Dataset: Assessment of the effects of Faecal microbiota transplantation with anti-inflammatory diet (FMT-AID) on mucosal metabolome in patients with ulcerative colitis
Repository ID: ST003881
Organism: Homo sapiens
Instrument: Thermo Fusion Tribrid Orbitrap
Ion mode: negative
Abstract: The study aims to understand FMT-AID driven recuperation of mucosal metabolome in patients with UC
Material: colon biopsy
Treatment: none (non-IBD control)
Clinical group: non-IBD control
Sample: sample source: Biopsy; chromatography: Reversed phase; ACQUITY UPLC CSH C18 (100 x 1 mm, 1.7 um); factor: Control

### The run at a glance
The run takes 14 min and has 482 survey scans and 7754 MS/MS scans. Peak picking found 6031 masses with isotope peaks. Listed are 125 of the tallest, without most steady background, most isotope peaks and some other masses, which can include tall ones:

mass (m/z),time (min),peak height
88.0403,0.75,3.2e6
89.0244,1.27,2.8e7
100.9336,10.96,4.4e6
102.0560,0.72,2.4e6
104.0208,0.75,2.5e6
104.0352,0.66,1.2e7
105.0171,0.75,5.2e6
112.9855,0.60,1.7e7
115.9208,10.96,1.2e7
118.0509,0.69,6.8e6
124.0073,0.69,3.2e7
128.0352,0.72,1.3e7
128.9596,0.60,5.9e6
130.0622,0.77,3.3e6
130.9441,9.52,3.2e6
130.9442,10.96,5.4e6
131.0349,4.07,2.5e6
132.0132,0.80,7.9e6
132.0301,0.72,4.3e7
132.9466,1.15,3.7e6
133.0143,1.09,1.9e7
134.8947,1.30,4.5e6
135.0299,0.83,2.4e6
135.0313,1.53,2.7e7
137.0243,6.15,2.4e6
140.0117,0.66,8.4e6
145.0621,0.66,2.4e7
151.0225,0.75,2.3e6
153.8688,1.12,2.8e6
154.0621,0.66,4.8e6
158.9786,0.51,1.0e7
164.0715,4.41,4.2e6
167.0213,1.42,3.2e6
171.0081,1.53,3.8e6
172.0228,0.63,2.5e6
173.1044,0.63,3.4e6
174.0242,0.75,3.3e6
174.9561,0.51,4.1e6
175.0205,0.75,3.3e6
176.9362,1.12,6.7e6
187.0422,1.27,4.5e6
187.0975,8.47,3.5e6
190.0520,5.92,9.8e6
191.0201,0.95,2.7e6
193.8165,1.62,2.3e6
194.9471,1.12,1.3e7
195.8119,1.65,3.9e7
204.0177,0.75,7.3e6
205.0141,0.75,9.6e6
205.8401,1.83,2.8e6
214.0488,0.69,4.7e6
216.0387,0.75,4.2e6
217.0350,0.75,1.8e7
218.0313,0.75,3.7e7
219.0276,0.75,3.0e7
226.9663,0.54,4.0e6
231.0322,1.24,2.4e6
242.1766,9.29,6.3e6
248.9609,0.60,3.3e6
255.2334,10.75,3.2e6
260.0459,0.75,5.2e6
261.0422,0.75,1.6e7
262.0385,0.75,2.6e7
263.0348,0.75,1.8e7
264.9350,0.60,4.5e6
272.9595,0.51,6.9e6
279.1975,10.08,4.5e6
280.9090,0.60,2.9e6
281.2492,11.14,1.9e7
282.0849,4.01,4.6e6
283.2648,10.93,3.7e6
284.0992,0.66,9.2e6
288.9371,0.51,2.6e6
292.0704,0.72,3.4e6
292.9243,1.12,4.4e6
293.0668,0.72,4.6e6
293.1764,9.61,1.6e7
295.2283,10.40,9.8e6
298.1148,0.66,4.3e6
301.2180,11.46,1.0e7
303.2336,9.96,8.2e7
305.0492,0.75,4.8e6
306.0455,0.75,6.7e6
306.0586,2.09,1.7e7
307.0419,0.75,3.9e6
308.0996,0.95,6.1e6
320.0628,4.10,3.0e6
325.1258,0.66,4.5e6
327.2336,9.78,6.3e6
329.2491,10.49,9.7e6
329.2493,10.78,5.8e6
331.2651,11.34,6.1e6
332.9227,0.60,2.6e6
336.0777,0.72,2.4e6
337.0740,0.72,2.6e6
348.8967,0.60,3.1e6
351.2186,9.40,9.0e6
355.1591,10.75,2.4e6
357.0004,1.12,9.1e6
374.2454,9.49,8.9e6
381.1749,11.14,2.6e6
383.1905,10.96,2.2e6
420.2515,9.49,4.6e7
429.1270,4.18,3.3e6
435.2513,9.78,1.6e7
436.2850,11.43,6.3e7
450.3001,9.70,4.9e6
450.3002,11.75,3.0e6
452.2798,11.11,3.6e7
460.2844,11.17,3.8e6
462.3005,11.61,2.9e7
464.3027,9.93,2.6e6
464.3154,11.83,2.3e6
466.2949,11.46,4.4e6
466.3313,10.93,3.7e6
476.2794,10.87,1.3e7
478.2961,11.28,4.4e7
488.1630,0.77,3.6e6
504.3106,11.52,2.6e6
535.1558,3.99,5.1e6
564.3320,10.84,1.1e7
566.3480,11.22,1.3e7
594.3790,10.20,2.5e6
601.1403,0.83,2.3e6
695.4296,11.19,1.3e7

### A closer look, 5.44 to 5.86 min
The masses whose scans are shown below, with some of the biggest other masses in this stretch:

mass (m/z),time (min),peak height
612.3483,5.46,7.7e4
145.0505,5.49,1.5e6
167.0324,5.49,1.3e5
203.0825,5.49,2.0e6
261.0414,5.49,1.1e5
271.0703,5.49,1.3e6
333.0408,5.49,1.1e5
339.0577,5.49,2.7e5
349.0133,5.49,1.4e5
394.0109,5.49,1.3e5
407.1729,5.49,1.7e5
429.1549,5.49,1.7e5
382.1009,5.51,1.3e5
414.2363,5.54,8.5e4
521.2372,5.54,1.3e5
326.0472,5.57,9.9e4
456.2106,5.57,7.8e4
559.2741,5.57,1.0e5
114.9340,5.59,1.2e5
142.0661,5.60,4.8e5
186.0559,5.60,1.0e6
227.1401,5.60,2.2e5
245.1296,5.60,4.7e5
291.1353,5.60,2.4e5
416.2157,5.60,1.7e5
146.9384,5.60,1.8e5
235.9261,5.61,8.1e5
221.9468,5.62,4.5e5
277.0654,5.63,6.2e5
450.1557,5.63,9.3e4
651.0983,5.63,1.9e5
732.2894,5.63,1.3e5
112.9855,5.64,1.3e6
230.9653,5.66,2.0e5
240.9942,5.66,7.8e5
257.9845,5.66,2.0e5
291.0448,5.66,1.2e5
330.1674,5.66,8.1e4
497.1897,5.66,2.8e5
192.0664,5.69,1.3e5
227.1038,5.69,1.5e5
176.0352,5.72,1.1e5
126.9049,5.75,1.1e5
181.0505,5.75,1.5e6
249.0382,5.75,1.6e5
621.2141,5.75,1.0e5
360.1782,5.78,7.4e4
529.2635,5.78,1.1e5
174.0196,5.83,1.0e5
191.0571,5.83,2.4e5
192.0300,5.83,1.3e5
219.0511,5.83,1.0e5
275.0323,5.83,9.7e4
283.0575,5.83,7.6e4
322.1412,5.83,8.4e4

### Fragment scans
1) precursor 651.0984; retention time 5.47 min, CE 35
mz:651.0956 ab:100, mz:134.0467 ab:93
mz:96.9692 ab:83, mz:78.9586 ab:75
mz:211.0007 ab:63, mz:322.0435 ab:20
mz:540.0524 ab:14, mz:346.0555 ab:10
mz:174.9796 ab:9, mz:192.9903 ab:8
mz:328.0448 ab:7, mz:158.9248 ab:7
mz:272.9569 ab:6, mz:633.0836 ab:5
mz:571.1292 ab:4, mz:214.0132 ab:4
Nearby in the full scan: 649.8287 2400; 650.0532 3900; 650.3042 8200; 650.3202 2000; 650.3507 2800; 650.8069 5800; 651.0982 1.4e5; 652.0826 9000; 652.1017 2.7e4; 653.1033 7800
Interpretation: Ion C19H25N8O14P2-, likely [M-H]- of C19H26N8O14P2; structure open. (p = 0.99). Likely class: Pyrimidine nucleotides.
Candidates for C19H26N8O14P2 [M-H]-, with the chance of each: 17% Nc1ccn(C2OC(COP(=O)(O)OC3C(CO)OC(n4cnc5c(N)ncnc54)C3O)C(OP(=O)(O)O)C2O)c(=O)n1; 6% Nc1ccn(C2OC(COP(=O)(O)OC3C(COP(=O)(O)O)OC(n4cnc5c(N)ncnc54)C3O)C(O)C2O)c(=O)n1; 5% Nc1ccn(C2OC(CO)C(OP(=O)(O)OCC3OC(n4cnc5c(N)ncnc54)C(O)C3OP(=O)(O)O)C2O)c(=O)n1 (in silico); 4% Nc1ccn(C2OC(COP(=O)(O)OC3C(CO)OC(n4cnc5c(N)ncnc54)C3OP(=O)(O)O)C(O)C2O)c(=O)n1; 68% not listed
Peaks: m/z 78.9586 O3P-; m/z 96.9692 H2O4P-; m/z 134.0467 C5H4N5-; m/z 571.1292 C19H24N8O11P-; m/z 633.0836 C19H23N8O13P2-; m/z 651.0956 C19H25N8O14P2- precursor

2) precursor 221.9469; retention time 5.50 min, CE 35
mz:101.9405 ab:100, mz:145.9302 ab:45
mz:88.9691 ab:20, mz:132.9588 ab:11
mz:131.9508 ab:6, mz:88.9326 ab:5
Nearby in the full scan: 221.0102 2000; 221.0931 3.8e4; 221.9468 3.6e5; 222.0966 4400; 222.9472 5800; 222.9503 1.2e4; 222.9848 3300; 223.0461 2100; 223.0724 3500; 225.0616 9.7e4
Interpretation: Reads as inorganic or metal-containing ion. (p = 0.80)

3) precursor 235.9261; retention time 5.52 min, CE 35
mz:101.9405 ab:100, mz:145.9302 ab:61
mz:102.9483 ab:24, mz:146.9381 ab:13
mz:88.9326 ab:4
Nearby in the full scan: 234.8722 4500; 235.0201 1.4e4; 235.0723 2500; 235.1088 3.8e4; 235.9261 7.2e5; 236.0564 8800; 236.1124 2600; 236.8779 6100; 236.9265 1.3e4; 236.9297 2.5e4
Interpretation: Reads as inorganic or metal-containing ion. (p = 0.80)

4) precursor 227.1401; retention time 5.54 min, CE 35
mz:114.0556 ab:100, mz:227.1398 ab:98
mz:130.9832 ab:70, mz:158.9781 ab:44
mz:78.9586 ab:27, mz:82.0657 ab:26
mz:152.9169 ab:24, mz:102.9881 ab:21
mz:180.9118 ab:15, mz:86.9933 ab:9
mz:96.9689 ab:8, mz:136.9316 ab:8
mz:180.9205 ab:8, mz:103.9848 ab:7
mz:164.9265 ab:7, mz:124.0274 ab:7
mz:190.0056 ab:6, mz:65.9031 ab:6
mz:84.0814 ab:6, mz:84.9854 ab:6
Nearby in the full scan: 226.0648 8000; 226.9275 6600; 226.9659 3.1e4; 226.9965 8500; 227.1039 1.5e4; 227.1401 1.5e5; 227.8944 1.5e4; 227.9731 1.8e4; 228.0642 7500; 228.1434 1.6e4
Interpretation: Tentatively Leucylproline, CC(C)CC(N)C(=O)N1CCCC1C(=O)O or a related isomer (C11H20N2O3, [M-H]-).

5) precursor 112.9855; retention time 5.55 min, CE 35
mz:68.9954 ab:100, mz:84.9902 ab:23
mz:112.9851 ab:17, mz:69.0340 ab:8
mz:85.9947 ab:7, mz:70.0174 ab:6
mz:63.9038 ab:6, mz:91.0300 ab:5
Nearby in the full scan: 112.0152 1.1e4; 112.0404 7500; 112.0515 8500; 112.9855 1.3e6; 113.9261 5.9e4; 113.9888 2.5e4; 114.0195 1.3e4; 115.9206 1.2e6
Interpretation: Likely Trifluoroacetic acid, O=C(O)C(F)(F)F (C2HF3O2, [M-H]-). (p = 0.80). Likely class: Carboxylic acids and derivatives.
Candidates for C2HF3O2 [M-H]-, with the chance of each: 80% Trifluoroacetic acid, O=C(O)C(F)(F)F; 20% not listed
Peaks: m/z 68.9954 CF3-; m/z 84.9902 CF3O-; m/z 112.9851 C2F3O2- precursor

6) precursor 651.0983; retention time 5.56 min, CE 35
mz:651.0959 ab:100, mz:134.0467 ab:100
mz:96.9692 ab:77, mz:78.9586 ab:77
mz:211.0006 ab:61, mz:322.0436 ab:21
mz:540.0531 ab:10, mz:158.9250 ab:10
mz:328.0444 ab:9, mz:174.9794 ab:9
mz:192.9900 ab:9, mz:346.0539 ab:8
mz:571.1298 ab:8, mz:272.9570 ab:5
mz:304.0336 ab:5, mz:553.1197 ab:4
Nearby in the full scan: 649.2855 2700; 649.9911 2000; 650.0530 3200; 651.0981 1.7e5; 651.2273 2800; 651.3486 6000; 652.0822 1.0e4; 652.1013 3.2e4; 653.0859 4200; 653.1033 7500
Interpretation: Ion C19H25N8O14P2-, likely [M-H]- of C19H26N8O14P2; structure open. (p = 0.99). Likely class: Pyrimidine nucleotides.
Candidates for C19H26N8O14P2 [M-H]-, with the chance of each: 17% Nc1ccn(C2OC(COP(=O)(O)OC3C(CO)OC(n4cnc5c(N)ncnc54)C3O)C(OP(=O)(O)O)C2O)c(=O)n1; 6% Nc1ccn(C2OC(COP(=O)(O)OC3C(COP(=O)(O)O)OC(n4cnc5c(N)ncnc54)C3O)C(O)C2O)c(=O)n1; 5% Nc1ccn(C2OC(CO)C(OP(=O)(O)OCC3OC(n4cnc5c(N)ncnc54)C(O)C3OP(=O)(O)O)C2O)c(=O)n1 (in silico); 4% Nc1ccn(C2OC(COP(=O)(O)OC3C(CO)OC(n4cnc5c(N)ncnc54)C3OP(=O)(O)O)C(O)C2O)c(=O)n1; 68% not listed
Peaks: m/z 78.9586 O3P-; m/z 96.9692 H2O4P-; m/z 134.0467 C5H4N5-; m/z 174.9794 C5H4O5P-; m/z 192.9900 C5H6O6P-; m/z 571.1298 C19H24N8O11P-; m/z 651.0959 C19H25N8O14P2- precursor

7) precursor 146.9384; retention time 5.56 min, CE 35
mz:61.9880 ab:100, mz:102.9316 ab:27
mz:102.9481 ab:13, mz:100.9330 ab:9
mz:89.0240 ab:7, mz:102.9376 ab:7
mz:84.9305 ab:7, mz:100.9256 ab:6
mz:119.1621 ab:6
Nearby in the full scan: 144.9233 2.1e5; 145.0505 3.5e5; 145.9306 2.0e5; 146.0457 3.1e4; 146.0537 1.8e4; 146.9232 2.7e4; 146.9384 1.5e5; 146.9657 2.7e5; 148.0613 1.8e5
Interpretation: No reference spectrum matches. No formula scored well. The spectrum may be mixed.

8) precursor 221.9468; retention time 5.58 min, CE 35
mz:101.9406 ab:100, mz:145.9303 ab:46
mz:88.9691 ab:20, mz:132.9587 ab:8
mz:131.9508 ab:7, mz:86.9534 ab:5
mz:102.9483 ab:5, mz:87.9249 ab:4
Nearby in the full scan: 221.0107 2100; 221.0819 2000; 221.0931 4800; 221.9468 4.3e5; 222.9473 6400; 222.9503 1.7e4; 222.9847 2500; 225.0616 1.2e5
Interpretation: Reads as inorganic or metal-containing ion. (p = 0.80)

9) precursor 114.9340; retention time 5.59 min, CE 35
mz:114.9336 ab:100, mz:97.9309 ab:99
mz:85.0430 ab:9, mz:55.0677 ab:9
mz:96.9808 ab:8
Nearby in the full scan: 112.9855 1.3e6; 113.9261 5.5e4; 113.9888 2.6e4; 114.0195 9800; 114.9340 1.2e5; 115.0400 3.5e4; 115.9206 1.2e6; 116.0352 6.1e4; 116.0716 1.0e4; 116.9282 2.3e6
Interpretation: Reads as inorganic or metal-containing ion. (p = 0.65)

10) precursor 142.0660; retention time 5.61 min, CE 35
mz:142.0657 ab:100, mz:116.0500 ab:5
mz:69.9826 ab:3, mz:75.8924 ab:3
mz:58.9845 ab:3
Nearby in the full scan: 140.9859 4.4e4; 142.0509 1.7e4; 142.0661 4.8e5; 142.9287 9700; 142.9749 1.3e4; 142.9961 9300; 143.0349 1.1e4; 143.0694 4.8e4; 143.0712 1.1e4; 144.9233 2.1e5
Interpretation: Composition C10H8N-; not identified further. Possibly formed in the source.

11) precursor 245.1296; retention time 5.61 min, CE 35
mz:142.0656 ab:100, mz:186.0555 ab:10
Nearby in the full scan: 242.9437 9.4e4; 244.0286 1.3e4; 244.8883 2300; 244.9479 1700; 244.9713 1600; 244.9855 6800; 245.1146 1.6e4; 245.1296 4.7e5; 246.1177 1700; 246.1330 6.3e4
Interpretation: Likely Hypaphorine, C[N+](C)(C)C(Cc1c[nH]c2ccccc12)C(=O)O (C14H18N2O2, [M-H]-). (p = 0.73).
Candidates for C14H19N2O2 [M-H]-, with the chance of each: 73% Hypaphorine, C[N+](C)(C)C(Cc1c[nH]c2ccccc12)C(=O)O; 22% [1-carboxy-2-(1H-indol-2-yl)ethyl]-trimethylazanium, C[N+](C)(C)C(Cc1cc2ccccc2[nH]1)C(=O)O; 5% not listed
Peaks: m/z 142.0656 C10H8N-; m/z 186.0555 C11H8NO2- (*C(Cc1c[nH]c2ccccc12)C(=O)O)

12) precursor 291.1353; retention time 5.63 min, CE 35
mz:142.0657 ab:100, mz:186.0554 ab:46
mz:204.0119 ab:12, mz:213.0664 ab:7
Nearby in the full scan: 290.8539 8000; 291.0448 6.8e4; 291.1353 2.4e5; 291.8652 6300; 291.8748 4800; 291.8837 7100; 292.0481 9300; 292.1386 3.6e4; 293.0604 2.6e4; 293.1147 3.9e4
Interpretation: Comes out with scan 11, and the two masses fit one molecule, C14H18N2O2, as [M-H]- there and [M+HCOO]- here. So this ion is probably C15H19N2O4-.
Peaks: m/z 142.0657 C10H8N-; m/z 186.0554 C11H8NO2-; m/z 213.0664 C12H9N2O2-

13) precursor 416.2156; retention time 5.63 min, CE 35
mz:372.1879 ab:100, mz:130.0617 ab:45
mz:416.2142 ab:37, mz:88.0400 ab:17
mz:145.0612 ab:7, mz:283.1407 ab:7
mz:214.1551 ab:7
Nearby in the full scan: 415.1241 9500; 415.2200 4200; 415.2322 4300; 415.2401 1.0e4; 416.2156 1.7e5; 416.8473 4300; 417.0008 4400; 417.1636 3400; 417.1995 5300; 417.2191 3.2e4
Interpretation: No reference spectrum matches. No formula scored well.

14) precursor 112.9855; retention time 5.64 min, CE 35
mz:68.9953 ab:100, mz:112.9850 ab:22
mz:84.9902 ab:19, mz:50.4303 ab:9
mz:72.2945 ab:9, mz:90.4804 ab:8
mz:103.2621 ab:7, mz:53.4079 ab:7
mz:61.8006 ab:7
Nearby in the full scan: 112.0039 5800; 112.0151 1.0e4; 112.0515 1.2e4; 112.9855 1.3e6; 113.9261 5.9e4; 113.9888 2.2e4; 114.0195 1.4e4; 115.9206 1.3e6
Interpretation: Likely Trifluoroacetic acid, O=C(O)C(F)(F)F (C2HF3O2, [M-H]-). (p = 0.81).
Candidates for C2HF3O2 [M-H]-, with the chance of each: 81% Trifluoroacetic acid, O=C(O)C(F)(F)F; 19% not listed
Peaks: m/z 68.9953 CF3-; m/z 84.9902 CF3O-; m/z 112.9850 C2F3O2- precursor

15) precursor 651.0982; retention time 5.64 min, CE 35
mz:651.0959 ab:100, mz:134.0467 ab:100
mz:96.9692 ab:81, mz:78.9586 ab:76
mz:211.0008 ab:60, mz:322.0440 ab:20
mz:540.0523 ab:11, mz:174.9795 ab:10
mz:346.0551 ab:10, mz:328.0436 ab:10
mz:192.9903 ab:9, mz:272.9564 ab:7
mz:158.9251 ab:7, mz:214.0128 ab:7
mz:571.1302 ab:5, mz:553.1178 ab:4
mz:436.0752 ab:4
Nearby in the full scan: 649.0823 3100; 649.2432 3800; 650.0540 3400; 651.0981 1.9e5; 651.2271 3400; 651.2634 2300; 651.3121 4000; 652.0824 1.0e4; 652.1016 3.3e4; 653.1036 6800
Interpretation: Ion C19H25N8O14P2-, likely [M-H]- of C19H26N8O14P2; structure open. (p = 0.99). Likely class: Pyrimidine nucleotides.
Candidates for C19H26N8O14P2 [M-H]-, with the chance of each: 17% Nc1ccn(C2OC(COP(=O)(O)OC3C(CO)OC(n4cnc5c(N)ncnc54)C3O)C(OP(=O)(O)O)C2O)c(=O)n1; 6% Nc1ccn(C2OC(COP(=O)(O)OC3C(COP(=O)(O)O)OC(n4cnc5c(N)ncnc54)C3O)C(O)C2O)c(=O)n1; 5% Nc1ccn(C2OC(CO)C(OP(=O)(O)OCC3OC(n4cnc5c(N)ncnc54)C(O)C3OP(=O)(O)O)C2O)c(=O)n1 (in silico); 4% Nc1ccn(C2OC(COP(=O)(O)OC3C(CO)OC(n4cnc5c(N)ncnc54)C3OP(=O)(O)O)C(O)C2O)c(=O)n1; 68% not listed
Peaks: m/z 78.9586 O3P-; m/z 96.9692 H2O4P-; m/z 134.0467 C5H4N5-; m/z 174.9795 C5H4O5P-; m/z 553.1178 C19H22N8O10P-; m/z 571.1302 C19H24N8O11P-; m/z 651.0959 C19H25N8O14P2- precursor

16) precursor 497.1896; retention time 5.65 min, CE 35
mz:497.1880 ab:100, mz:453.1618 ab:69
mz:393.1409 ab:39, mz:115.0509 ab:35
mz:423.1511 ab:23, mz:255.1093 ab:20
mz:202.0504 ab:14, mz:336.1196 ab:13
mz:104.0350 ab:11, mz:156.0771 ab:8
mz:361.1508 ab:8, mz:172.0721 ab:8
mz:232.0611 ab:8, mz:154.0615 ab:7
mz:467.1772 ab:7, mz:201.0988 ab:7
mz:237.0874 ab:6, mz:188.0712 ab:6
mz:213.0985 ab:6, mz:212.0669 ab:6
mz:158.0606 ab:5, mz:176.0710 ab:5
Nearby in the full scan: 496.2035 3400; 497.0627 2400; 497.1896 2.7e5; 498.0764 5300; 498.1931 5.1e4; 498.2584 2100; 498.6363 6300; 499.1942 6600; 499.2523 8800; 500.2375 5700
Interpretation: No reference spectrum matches. Tentative formulas, best first: C21H29N4O10- 0.39.

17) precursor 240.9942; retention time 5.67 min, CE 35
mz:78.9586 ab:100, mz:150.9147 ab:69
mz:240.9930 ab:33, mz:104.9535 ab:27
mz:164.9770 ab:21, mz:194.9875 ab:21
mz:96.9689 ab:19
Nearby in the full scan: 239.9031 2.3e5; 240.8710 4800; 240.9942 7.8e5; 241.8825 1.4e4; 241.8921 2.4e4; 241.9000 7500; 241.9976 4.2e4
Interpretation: Tentative composition C6H10O6PS-. This scan alone may not settle the call. (p = 0.70).
Peaks: m/z 78.9586 O3P-; m/z 96.9689 H2O4P-; m/z 164.9770 C4H6O3PS-; m/z 194.9875 C5H8O4PS-; m/z 240.9930 C6H10O6PS- precursor

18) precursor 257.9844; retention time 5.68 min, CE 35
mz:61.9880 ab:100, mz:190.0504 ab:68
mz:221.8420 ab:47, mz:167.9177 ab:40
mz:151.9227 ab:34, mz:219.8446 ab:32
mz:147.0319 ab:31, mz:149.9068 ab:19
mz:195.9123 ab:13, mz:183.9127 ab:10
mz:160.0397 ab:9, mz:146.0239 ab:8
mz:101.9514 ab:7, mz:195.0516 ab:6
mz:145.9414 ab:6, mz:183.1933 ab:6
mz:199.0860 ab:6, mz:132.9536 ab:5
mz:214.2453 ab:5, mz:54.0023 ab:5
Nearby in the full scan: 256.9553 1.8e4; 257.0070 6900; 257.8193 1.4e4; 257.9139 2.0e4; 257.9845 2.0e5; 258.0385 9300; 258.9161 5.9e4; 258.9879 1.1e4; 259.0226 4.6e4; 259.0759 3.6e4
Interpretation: Comes out with scan 17, and together they fit one molecule, C5H9O4PS, as [M+HCOO]- there and [M+NO3]- here. Going by this scan only: Reads as inorganic or metal-containing ion. This scan alone may not settle the call. (p = 0.78)

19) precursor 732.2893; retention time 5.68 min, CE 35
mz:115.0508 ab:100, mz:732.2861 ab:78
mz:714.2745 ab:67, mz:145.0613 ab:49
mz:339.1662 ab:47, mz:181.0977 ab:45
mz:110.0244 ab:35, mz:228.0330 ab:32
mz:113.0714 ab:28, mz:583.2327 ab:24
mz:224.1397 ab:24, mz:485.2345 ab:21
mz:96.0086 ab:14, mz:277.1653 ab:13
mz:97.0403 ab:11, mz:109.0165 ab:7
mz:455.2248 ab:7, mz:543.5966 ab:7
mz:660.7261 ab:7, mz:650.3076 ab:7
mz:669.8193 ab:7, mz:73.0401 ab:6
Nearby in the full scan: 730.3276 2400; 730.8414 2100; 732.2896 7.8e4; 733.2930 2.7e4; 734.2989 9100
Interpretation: Tentative composition C29H46N7O13S-. (p = 0.77).
Peaks: m/z 73.0401 C2H5N2O-; m/z 96.0086 C4H2NO2-; m/z 97.0403 C4H5N2O-; m/z 110.0244 C5H4NO2-; m/z 113.0714 C5H9N2O-; m/z 115.0508 C4H7N2O2-; m/z 145.0613 C5H9N2O3-; m/z 181.0977 C9H13N2O2-; m/z 224.1397 C11H18N3O2-; m/z 339.1662 C15H23N4O5-; m/z 714.2745 C29H44N7O12S-; m/z 732.2861 C29H46N7O13S- precursor

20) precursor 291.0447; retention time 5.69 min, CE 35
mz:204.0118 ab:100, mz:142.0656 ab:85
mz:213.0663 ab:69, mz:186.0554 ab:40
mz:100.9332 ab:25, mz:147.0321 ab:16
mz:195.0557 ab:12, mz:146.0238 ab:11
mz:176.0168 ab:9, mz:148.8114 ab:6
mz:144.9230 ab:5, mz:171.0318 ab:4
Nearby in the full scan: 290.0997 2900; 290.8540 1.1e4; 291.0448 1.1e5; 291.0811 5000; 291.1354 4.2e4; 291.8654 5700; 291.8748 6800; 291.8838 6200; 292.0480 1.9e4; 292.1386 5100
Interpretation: Tentative composition C13H11N2O4S-. This scan alone may not settle the call. (p = 0.72).
Peaks: m/z 142.0656 C10H8N-; m/z 147.0321 C8H5NO2-•; m/z 176.0168 C9H6NOS-; m/z 186.0554 C11H8NO2-; m/z 195.0557 C12H7N2O-; m/z 204.0118 C10H6NO2S-; m/z 213.0663 C12H9N2O2-

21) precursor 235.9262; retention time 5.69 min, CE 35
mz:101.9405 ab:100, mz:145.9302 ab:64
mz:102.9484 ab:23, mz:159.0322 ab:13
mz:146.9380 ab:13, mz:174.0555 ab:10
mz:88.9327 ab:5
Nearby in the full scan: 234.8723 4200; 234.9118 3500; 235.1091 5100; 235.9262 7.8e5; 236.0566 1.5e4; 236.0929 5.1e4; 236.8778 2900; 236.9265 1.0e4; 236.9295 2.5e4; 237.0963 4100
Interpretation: Reads as inorganic or metal-containing ion. (p = 0.80)

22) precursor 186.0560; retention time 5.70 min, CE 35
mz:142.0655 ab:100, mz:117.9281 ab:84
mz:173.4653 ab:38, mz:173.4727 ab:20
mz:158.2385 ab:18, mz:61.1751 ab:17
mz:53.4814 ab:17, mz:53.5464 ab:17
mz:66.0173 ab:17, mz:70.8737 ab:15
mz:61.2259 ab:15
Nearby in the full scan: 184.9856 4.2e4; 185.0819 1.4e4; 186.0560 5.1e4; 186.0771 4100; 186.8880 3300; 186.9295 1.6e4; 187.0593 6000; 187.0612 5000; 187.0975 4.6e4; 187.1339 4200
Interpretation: Ion C11H8NO2-, likely [M-H]- of C11H9NO2; structure open. Much of the strong signal is not assigned to this ion.

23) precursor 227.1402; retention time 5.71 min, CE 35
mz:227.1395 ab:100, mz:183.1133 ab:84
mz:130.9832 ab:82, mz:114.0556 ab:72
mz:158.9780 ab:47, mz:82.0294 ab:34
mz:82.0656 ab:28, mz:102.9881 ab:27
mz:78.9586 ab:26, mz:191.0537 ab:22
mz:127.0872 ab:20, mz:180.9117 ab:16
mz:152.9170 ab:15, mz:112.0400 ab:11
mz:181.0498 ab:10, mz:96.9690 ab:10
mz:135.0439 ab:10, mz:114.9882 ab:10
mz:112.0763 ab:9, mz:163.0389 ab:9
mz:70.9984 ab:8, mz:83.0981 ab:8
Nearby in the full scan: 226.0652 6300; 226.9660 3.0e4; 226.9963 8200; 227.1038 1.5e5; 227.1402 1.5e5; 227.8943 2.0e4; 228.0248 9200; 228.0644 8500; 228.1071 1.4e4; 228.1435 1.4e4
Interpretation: [M-H]- of C11H20N2O3; probably Leucylproline, CC(C)CC(N)C(=O)N1CCCC1C(=O)O or a near isomer. The spectrum may be mixed.

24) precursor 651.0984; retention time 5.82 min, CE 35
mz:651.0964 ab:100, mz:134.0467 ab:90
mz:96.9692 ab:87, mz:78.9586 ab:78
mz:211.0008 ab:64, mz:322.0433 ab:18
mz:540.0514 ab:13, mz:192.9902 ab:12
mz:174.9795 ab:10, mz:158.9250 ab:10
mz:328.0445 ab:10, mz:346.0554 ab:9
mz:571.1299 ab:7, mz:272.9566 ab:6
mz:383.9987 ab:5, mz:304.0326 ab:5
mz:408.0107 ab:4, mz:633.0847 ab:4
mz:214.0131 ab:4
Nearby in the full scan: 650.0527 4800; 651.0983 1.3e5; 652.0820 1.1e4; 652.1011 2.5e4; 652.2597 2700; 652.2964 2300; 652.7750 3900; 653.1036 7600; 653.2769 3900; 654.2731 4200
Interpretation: Ion C19H25N8O14P2-, likely [M-H]- of C19H26N8O14P2; structure open. (p = 0.99). Likely class: Pyrimidine nucleotides.
Candidates for C19H26N8O14P2 [M-H]-, with the chance of each: 17% Nc1ccn(C2OC(COP(=O)(O)OC3C(CO)OC(n4cnc5c(N)ncnc54)C3O)C(OP(=O)(O)O)C2O)c(=O)n1; 6% Nc1ccn(C2OC(COP(=O)(O)OC3C(COP(=O)(O)O)OC(n4cnc5c(N)ncnc54)C3O)C(O)C2O)c(=O)n1; 5% Nc1ccn(C2OC(CO)C(OP(=O)(O)OCC3OC(n4cnc5c(N)ncnc54)C(O)C3OP(=O)(O)O)C2O)c(=O)n1 (in silico); 4% Nc1ccn(C2OC(COP(=O)(O)OC3C(CO)OC(n4cnc5c(N)ncnc54)C3OP(=O)(O)O)C(O)C2O)c(=O)n1; 68% not listed
Peaks: m/z 78.9586 O3P-; m/z 96.9692 H2O4P-; m/z 134.0467 C5H4N5-; m/z 174.9795 C5H4O5P-; m/z 571.1299 C19H24N8O11P-; m/z 633.0847 C19H23N8O13P2-; m/z 651.0964 C19H25N8O14P2- precursor

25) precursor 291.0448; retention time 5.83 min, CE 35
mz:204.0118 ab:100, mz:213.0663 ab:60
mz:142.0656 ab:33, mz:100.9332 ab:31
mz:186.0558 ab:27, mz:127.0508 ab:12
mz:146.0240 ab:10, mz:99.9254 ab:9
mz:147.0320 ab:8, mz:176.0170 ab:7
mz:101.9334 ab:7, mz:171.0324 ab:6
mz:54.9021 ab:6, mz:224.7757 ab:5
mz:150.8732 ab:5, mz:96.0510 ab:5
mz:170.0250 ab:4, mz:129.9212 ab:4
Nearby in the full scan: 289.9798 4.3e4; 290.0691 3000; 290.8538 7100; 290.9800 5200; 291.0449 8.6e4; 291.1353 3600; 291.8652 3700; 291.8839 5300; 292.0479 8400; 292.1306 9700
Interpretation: C13H11N2O4S- fits the precursor's mass; [M-H]- of C13H12N2O4S. Structure not assigned.
Peaks: m/z 127.0508 C5H7N2O2-; m/z 142.0656 C10H8N-; m/z 176.0170 C9H6NOS-; m/z 186.0558 C11H8NO2-; m/z 204.0118 C10H6NO2S-; m/z 213.0663 C12H9N2O2-

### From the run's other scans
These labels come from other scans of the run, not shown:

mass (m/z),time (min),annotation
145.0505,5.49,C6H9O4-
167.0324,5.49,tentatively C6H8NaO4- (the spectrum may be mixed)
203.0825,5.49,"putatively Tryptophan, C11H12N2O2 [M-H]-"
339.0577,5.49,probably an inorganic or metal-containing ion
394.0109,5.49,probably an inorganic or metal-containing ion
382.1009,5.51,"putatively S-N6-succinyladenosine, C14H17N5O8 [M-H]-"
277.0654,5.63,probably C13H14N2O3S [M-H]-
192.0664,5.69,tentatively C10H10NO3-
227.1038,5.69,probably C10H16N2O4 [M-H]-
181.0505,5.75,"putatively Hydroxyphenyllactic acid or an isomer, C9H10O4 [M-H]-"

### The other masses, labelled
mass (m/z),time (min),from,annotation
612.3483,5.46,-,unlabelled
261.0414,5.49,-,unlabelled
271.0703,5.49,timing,probably [M-H+HCOONa]- of the molecule that gives 203.0825 (putatively Tryptophan)
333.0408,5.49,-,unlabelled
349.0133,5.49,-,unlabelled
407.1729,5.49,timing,probably [2M-H]- of the molecule that gives 203.0825 (putatively Tryptophan)
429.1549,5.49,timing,probably [2M+Na-2H]- of the molecule that gives 203.0825 (putatively Tryptophan)
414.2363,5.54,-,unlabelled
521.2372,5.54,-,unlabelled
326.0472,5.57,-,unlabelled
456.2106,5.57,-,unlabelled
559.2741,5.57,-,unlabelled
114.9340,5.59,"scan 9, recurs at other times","probably an inorganic or metal-containing ion (perhaps background, or a peak's tail)"
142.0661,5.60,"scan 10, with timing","C10H8N-, probably an in-source fragment of the molecule that gives 245.1296 (likely Hypaphorine)"
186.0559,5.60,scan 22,probably C11H9NO2 [M-H]- (the spectrum may be mixed)
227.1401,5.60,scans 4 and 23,"likely Leucylproline or an isomer, C11H20N2O3 [M-H]- (the spectrum may be mixed)"
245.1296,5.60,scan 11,"likely Hypaphorine, C14H18N2O2 [M-H]-"
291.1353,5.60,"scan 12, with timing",probably [M+HCOO]- of the molecule that gives 245.1296 (likely Hypaphorine)
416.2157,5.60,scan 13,unlabelled
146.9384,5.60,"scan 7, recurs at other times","unlabelled (perhaps background, or a peak's tail)"
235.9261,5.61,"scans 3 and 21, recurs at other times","probably an inorganic or metal-containing ion (perhaps background, or a peak's tail)"
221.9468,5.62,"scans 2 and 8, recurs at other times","probably an inorganic or metal-containing ion (perhaps background, or a peak's tail)"
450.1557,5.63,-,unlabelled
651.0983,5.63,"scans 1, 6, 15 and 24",probably C19H26N8O14P2 [M-H]-
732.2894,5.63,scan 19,tentatively C29H46N7O13S-
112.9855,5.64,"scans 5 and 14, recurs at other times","likely Trifluoroacetic acid, C2HF3O2 [M-H]-, usually a lab contaminant (perhaps background, or a peak's tail)"
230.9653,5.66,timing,probably [M+Cl]- of the molecule that gives 240.9942 (tentatively C5H9O4PS)
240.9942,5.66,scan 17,"tentatively C6H10O6PS-, which with 230.9653 and 257.9845 fits [M+HCOO]- of C5H9O4PS"
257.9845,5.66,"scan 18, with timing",probably [M+NO3]- of the molecule that gives 240.9942 (tentatively C5H9O4PS)
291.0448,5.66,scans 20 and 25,probably C13H12N2O4S [M-H]-
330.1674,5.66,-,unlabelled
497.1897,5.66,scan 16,unlabelled
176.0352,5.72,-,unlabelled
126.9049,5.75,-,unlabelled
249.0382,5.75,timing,probably [M-H+HCOONa]- of the molecule that gives 181.0505 (putatively Hydroxyphenyllactic acid or an isomer)
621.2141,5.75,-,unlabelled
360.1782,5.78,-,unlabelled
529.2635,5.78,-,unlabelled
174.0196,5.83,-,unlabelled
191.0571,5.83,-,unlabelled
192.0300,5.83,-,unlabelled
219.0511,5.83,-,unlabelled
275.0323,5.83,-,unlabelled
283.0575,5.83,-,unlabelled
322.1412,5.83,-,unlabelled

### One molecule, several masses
- At 5.49 min, 4 masses probably come from one molecule, putatively Tryptophan (C11H12N2O2): 203.0825 [M-H]-, 271.0703 [M-H+HCOONa]-, 407.1729 [2M-H]- and 429.1549 [2M+Na-2H]-.
- At 5.60 min, 3 masses probably come from one molecule, likely Hypaphorine (C14H18N2O2): 245.1296 [M-H]-, 291.1353 [M+HCOO]- and 142.0661 fragment.
- At 5.66 min, 3 masses probably come from one molecule, C5H9O4PS: 240.9942 [M+HCOO]-, 230.9653 [M+Cl]- and 257.9845 [M+NO3]-.
- At 5.75 min, 2 masses probably come from one molecule, putatively Hydroxyphenyllactic acid or an isomer (C9H10O4): 181.0505 [M-H]- and 249.0382 [M-H+HCOONa]-.